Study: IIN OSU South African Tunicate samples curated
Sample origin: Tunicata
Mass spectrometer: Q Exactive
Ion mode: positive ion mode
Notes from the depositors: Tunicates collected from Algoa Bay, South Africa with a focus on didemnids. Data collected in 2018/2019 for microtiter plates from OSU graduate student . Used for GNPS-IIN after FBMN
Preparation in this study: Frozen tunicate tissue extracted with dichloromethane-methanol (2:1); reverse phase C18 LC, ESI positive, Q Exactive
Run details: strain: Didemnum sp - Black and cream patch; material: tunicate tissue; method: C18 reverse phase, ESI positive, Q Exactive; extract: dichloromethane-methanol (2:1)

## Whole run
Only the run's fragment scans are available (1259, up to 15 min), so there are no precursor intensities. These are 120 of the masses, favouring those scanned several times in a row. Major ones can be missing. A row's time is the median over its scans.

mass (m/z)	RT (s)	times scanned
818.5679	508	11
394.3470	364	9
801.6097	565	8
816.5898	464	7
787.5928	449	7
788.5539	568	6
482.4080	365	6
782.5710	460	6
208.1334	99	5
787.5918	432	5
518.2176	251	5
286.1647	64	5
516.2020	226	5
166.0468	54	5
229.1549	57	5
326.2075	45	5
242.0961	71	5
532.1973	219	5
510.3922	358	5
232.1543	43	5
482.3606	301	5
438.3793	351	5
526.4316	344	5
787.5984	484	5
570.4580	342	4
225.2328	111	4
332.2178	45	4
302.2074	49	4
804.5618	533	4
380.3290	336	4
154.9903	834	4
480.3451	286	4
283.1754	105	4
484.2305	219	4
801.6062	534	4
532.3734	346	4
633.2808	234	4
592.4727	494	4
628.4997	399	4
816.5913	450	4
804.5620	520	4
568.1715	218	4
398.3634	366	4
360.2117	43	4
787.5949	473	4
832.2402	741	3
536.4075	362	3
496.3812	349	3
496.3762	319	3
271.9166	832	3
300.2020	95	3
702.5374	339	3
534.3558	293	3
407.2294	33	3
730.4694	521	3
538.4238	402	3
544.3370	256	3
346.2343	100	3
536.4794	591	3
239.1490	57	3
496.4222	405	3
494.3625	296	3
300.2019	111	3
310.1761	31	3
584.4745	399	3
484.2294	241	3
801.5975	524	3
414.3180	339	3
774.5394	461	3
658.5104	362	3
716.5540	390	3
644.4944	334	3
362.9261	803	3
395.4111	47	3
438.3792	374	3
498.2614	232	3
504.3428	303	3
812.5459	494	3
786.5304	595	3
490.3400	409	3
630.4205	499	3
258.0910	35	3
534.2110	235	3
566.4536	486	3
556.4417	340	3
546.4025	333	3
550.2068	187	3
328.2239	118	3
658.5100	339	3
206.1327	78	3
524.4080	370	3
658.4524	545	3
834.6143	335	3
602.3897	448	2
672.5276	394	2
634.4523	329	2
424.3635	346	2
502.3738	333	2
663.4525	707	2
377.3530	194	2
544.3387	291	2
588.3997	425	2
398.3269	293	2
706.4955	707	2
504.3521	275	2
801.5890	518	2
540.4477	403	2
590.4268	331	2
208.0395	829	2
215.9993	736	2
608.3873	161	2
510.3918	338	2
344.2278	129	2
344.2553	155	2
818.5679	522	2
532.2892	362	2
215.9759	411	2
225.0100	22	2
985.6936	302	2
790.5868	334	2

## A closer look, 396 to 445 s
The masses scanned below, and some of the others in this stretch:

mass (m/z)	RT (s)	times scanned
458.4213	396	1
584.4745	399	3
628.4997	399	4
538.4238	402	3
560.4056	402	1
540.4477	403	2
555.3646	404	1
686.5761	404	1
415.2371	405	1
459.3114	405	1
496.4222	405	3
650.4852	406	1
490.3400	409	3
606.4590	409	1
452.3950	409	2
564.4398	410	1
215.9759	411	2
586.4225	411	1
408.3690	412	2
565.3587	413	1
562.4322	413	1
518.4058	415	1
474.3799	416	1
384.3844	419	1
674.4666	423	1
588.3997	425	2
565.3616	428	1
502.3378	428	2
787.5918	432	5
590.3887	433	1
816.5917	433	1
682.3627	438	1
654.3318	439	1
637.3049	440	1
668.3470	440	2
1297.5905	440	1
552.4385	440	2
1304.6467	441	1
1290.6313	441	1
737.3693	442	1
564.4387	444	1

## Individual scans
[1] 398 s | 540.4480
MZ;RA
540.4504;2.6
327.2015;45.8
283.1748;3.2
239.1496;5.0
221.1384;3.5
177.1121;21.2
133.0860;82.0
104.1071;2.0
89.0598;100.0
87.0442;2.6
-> Tentatively CCCCCCCCCCCCCCOCCOCCOCCOCCOCCOCCOCCO or a related isomer (C28H58O8, [M+NH4]+). (p = 0.60). Likely class: Organooxygen compounds.
Peak assignments: 540.4504 C28H62NO8+ (precursor) | 327.2015 C14H31O8+ | 239.1496 C10H23O6+

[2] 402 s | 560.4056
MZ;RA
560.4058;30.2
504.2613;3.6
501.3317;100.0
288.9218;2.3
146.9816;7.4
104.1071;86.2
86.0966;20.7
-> Tentatively the lipid LPC O-20:0 (C28H60NO6P, [M+Na]+). (p = 0.52).
Peak assignments: 560.4058 C28H60NNaO6P+ (precursor) | 501.3317 C25H51NaO6P+ | 146.9816 C2H5NaO4P+ | 104.1071 C5H14NO+ | 86.0966 C5H12N+

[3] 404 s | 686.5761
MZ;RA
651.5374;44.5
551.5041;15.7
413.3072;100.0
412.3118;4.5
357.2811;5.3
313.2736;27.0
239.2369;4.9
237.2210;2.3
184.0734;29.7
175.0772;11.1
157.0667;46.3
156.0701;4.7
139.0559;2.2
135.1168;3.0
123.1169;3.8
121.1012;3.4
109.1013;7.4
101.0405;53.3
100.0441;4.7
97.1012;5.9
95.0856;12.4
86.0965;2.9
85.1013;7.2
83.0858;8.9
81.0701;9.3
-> Level 3: DG 16:0_24:6 | C43H72O5 | [M+NH4]+.
Peak assignments: 651.5374 C43H71O4+ | 551.5041 C35H67O4+ | 413.3072 C27H41O3+ | 357.2811 C24H37O2+ | 313.2736 C19H37O3+ | 239.2369 C16H31O+ | 109.1013 C8H13+ | 97.1012 C7H13+ | 95.0856 C7H11+ | 85.1013 C6H13+ | 83.0858 C6H11+ | 81.0701 C6H9+

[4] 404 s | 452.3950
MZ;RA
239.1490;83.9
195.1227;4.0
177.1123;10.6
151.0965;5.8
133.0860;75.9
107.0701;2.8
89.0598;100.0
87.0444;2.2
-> Likely CCCCCCCCCCCCCCOCCOCCOCCOCCOCCO or a close isomer (C24H50O6, [M+NH4]+). (p = 0.75). Likely class: Organooxygen compounds.
Peak assignments: 239.1490 C10H23O6+ | 195.1227 C8H19O5+ | 151.0965 C6H15O4+

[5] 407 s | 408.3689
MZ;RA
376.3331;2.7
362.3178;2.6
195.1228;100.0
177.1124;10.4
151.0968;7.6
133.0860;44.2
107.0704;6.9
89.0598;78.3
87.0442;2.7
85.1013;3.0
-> Tentatively 2-[2-[2-(2-tetradecoxyethoxy)ethoxy]ethoxy]ethanol, CCCCCCCCCCCCCCOCCOCCOCCOCCO or a related isomer (C22H46O5, [M+NH4]+). (p = 0.64). Likely class: Organooxygen compounds.
Peak assignments: 195.1228 C8H19O5+ | 151.0968 C6H15O4+ | 107.0704 C4H11O3+

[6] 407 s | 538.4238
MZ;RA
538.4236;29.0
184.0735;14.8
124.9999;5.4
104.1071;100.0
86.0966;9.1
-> Elutes with scan 2, and the two masses fit one molecule, C28H60NO6P, as [M+Na]+ there and [M+H]+ here. So this ion is probably C28H61NO6P+.
Peak assignments: 538.4236 C28H61NO6P+ (precursor) | 184.0735 C5H15NO4P+ | 124.9999 C2H6O4P+ | 104.1071 C5H14NO+ | 86.0966 C5H12N+

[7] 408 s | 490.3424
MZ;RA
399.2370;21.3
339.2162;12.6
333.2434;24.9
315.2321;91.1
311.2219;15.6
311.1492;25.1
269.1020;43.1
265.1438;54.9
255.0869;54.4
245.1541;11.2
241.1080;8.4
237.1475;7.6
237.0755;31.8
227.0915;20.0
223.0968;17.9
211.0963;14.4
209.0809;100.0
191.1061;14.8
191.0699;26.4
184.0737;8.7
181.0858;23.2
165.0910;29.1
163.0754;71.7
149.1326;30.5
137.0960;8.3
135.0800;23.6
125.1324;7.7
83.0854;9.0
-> Low-mass fragments fit 149.1326 C11H17+, 125.1324 C9H17+, 83.0854 C6H11+.

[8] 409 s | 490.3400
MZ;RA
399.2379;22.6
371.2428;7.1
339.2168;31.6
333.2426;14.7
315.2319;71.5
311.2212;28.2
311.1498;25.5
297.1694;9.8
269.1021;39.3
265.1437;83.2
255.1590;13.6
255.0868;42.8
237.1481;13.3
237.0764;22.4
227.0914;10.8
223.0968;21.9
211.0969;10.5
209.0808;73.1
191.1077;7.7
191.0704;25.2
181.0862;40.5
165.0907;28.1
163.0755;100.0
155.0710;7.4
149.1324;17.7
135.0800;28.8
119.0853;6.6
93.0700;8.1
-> Low-mass fragments fit 155.0710 C8H11O3+, 149.1324 C11H17+, 119.0853 C9H11+, 93.0700 C7H9+.

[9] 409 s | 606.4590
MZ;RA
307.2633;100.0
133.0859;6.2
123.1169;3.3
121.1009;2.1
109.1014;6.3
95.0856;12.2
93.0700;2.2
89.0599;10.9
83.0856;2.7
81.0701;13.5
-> Likely formula C32H60O9 ([M+NH4]+, ion C32H64NO9+). (p = 0.90). Likely class: Fatty Acyls.
Peak assignments: 307.2633 C20H35O2+ | 109.1014 C8H13+ | 95.0856 C7H11+ | 81.0701 C6H9+
Chance of each structure for C32H60O9 [M+NH4]+: CCCCCC=CCC=CCCCCCCCC(=O)OCCOCCOCCOCCOCCOCCOCCO (in silico): 0.18 | something else: 0.82

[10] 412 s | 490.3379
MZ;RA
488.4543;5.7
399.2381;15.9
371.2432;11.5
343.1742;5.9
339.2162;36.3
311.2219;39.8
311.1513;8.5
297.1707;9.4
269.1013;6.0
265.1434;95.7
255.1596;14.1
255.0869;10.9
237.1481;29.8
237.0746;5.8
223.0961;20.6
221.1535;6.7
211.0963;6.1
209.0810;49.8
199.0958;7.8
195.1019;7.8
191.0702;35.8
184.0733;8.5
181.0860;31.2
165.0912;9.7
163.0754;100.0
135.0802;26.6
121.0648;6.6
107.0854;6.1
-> Best ion formula, uncertain: C25H48NO8+. Another ion of the same compound would help confirm this. (p = 0.51).
Peak assignments: 371.2432 C20H35O6+ | 311.2219 C18H31O4+ | 269.1013 C13H17O6+ | 265.1434 C15H21O4+ | 255.1596 C14H23O4+ | 255.0869 C12H15O6+ | 237.1481 C14H21O3+ | 237.0746 C12H13O5+ | 223.0961 C12H15O4+ | 221.1535 C14H21O2+ | 211.0963 C11H15O4+ | 209.0810 C11H13O4+ | 199.0958 C10H15O4+ | 195.1019 C11H15O3+ | 191.0702 C11H11O3+ | 181.0860 C10H13O3+ | 165.0912 C10H13O2+ | 163.0754 C10H11O2+ | 135.0802 C9H11O+ | 121.0648 C8H9O+ | 107.0854 C8H11+

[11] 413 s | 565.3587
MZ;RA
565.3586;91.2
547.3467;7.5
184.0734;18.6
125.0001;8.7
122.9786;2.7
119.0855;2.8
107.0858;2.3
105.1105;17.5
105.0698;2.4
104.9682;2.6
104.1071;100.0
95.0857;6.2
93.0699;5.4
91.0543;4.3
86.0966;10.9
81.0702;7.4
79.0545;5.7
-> Low-mass fragments fit 104.1071 C5H14NO+, 95.0857 C7H11+, 93.0699 C7H9+, 86.0966 C5H12N+, 81.0702 C6H9+, 79.0545 C6H7+.

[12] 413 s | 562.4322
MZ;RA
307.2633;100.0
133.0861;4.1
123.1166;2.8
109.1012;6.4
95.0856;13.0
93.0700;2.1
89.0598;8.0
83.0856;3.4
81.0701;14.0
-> Tentatively CCCCCC=CCC=CCCCCCCCC(=O)OCCOCCOCCOCCOCCOCCO or a related isomer (C30H56O8, [M+NH4]+). (p = 0.65). Likely class: Fatty Acyls.
Peak assignments: 307.2633 C20H35O2+ | 109.1012 C8H13+ | 95.0856 C7H11+ | 81.0701 C6H9+

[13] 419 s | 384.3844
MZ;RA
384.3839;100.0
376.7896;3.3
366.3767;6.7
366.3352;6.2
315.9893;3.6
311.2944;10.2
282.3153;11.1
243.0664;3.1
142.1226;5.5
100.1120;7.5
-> Composition C24H50NO2+; not identified further. (p = 0.98).
Peak assignments: 384.3839 C24H50NO2+ (precursor) | 311.2944 C20H39O2+ | 282.3153 C19H40N+ | 142.1226 C8H16NO+ | 100.1120 C6H14N+
Chance of each structure for C24H49NO2 [M+H]+: Diethylaminoethyl stearate, CCCCCCCCCCCCCCCCCC(=O)OCCN(CC)CC: 0.27 | 8-(hexadecylamino)octanoic acid, CCCCCCCCCCCCCCCCNCCCCCCCC(=O)O: 0.16 | something else: 0.57

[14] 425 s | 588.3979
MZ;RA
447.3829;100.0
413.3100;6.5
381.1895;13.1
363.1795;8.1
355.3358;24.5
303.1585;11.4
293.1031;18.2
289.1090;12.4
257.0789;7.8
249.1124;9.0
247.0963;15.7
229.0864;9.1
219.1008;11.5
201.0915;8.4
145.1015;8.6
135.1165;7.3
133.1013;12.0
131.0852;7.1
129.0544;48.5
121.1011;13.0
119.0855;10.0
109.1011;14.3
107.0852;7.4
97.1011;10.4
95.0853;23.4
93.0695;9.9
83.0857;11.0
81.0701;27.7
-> Probably LPE 26:3, C31H58NO7P, as [M+H]+. (p = 0.85).
Peak assignments: 447.3829 C29H51O3+ | 355.3358 C26H43+ | 257.0789 C8H18O7P+ | 249.1124 C14H17O4+ | 247.0963 C14H15O4+ | 229.0864 C14H13O3+ | 219.1008 C13H15O3+ | 201.0915 C13H13O2+ | 145.1015 C11H13+ | 135.1165 C10H15+ | 133.1013 C10H13+ | 131.0852 C10H11+ | 129.0544 C6H9O3+ | 121.1011 C9H13+ | 119.0855 C9H11+ | 109.1011 C8H13+ | 107.0852 C8H11+ | 97.1011 C7H13+ | 95.0853 C7H11+ | 93.0695 C7H9+ | 83.0857 C6H11+ | 81.0701 C6H9+

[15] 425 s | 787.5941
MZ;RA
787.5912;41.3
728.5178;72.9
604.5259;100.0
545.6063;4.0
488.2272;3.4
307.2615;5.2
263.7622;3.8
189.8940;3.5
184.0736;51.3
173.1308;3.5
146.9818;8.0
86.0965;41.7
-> Neutral losses: C3H9N to 728.5178. Low-mass fragments fit 86.0965 C5H12N+.

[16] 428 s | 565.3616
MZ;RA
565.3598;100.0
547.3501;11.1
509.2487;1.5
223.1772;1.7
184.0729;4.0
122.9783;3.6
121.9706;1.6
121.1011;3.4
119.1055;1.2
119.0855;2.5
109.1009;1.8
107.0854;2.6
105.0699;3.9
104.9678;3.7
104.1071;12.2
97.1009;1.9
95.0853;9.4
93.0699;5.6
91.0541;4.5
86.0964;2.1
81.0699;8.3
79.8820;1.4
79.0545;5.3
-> Neutral losses: H2O to 547.3501. Low-mass fragments fit 121.1011 C9H13+, 119.0855 C9H11+, 109.1009 C8H13+, 107.0854 C8H11+, 105.0699 C8H9+, 104.1071 C5H14NO+, 97.1009 C7H13+, 95.0853 C7H11+, 93.0699 C7H9+, 91.0541 C7H7+, 86.0964 C5H12N+, 81.0699 C6H9+, 79.0545 C6H7+.

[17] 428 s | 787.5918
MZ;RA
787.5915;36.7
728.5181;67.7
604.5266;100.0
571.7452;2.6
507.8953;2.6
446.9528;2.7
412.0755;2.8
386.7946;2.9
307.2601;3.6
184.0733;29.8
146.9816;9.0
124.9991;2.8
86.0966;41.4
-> Neutral losses: C3H9N to 728.5181. Low-mass fragments fit 86.0966 C5H12N+.

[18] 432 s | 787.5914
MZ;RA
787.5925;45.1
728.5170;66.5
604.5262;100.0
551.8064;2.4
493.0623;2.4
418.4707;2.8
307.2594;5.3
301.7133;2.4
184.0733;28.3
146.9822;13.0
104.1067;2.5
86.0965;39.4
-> Neutral losses: C3H9N to 728.5170. Low-mass fragments fit 86.0965 C5H12N+.

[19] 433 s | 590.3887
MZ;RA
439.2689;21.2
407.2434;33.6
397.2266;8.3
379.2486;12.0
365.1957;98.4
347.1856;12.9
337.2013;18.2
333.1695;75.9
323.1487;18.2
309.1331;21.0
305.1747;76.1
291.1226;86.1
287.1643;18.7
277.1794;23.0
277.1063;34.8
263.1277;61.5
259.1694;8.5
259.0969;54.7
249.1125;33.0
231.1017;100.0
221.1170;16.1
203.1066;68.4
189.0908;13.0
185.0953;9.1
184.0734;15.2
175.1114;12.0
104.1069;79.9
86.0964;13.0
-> Low-mass fragments fit 104.1069 C5H14NO+, 86.0964 C5H12N+.

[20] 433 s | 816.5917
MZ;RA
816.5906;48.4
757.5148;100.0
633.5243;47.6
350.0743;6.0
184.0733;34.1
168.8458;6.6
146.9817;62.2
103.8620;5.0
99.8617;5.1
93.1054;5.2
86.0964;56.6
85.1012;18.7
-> Best ion formula, uncertain: C46H84NNaO7P+. (p = 0.67).
Peak assignments: 816.5906 C46H84NNaO7P+ (precursor) | 757.5148 C43H75NaO7P+ | 146.9817 C2H5NaO4P+ | 86.0964 C5H12N+ | 85.1012 C6H13+

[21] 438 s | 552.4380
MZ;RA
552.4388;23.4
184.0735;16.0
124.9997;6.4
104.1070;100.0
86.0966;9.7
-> Tentatively the lipid LPC O-21:0 (C29H62NO6P, [M+H]+). (p = 0.69).
Peak assignments: 552.4388 C29H63NO6P+ (precursor) | 184.0735 C5H15NO4P+ | 124.9997 C2H6O4P+ | 104.1070 C5H14NO+ | 86.0966 C5H12N+

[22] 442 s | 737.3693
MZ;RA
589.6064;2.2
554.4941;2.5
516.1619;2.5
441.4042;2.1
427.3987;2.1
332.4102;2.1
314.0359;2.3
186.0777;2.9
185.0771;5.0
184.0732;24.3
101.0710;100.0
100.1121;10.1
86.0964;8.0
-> Low-mass fragments fit 101.0710 C4H9N2O+, 100.1121 C6H14N+, 86.0964 C5H12N+.

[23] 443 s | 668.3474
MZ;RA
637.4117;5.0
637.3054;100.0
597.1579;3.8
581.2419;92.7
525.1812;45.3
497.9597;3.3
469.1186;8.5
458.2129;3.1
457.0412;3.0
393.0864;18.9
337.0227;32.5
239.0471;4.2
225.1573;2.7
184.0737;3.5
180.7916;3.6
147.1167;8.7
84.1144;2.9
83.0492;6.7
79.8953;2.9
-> Neutral losses: CH5N to 637.3054. Low-mass fragments fit 147.1167 C11H15+.

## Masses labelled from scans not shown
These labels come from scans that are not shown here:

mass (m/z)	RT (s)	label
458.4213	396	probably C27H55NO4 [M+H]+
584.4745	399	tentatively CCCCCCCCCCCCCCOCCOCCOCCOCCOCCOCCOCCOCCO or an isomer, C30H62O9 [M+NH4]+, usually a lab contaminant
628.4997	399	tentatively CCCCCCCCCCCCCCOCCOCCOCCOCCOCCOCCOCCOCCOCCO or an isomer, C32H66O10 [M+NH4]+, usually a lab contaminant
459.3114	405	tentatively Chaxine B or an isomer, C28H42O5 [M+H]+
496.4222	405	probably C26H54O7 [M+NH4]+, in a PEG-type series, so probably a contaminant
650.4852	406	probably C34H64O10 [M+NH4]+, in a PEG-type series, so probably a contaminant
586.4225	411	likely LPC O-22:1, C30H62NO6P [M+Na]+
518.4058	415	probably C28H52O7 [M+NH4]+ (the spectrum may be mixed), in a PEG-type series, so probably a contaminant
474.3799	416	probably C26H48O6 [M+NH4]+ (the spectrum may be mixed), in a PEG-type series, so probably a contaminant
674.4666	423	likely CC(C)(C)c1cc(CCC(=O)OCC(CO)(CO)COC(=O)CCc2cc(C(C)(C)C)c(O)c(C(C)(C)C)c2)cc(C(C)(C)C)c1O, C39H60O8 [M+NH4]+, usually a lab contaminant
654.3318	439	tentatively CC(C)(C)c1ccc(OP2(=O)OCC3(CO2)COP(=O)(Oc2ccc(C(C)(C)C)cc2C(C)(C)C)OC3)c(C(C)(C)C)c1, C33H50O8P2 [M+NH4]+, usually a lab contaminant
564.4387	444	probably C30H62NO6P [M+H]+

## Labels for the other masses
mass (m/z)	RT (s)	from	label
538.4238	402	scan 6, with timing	probably [M+H]+ of the molecule that gives 560.4056 (tentatively LPC O-20:0)
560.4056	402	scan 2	tentatively LPC O-20:0, C28H60NO6P [M+Na]+
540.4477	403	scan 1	tentatively CCCCCCCCCCCCCCOCCOCCOCCOCCOCCOCCOCCO or an isomer, C28H58O8 [M+NH4]+, usually a lab contaminant
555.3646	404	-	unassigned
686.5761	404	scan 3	DG 16:0_24:6, C43H72O5 [M+NH4]+
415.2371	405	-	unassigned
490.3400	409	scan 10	tentatively C25H48NO8+
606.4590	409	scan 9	probably C32H60O9 [M+NH4]+, in a PEG-type series, so probably a contaminant
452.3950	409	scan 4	likely CCCCCCCCCCCCCCOCCOCCOCCOCCOCCO or an isomer, C24H50O6 [M+NH4]+, usually a lab contaminant
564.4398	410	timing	probably [M+H]+ of the molecule that gives 586.4225 (likely LPC O-22:1)
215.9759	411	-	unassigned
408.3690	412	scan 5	tentatively 2-[2-[2-(2-tetradecoxyethoxy)ethoxy]ethoxy]ethanol or an isomer, C22H46O5 [M+NH4]+, usually a lab contaminant
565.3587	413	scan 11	unassigned
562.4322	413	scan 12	tentatively CCCCCC=CCC=CCCCCCCCC(=O)OCCOCCOCCOCCOCCOCCO or an isomer, C30H56O8 [M+NH4]+, usually a lab contaminant
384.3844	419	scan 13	C24H50NO2+
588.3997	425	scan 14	likely LPE 26:3, C31H58NO7P [M+H]+
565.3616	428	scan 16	unassigned
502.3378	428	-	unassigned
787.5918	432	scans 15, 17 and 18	unassigned
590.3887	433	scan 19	unassigned
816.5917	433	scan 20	tentatively C46H84NNaO7P+
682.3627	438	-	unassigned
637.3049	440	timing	probably [M+H]+ of the molecule that gives 654.3318 (C33H50O8P2), usually a lab contaminant
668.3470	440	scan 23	unassigned
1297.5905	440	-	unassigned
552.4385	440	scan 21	tentatively LPC O-21:0, C29H62NO6P [M+H]+
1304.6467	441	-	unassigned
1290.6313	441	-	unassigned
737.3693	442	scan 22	unassigned

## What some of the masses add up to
- At 402 s, 2 masses probably come from one molecule, tentatively LPC O-20:0 (C28H60NO6P): 560.4056 [M+Na]+ and 538.4238 [M+H]+.
- At 411 s, 2 masses probably come from one molecule, likely LPC O-22:1 (C30H62NO6P): 586.4225 [M+Na]+ and 564.4398 [M+H]+.
- At 439 s, 2 masses probably come from one molecule, tentatively CC(C)(C)c1ccc(OP2(=O)OCC3(CO2)COP(=O)(Oc2ccc(C(C)(C)C)cc2C(C)(C)C)OC3)c(C(C)(C)C)c1 (C33H50O8P2), usually a lab contaminant: 654.3318 [M+NH4]+ and 637.3049 [M+H]+.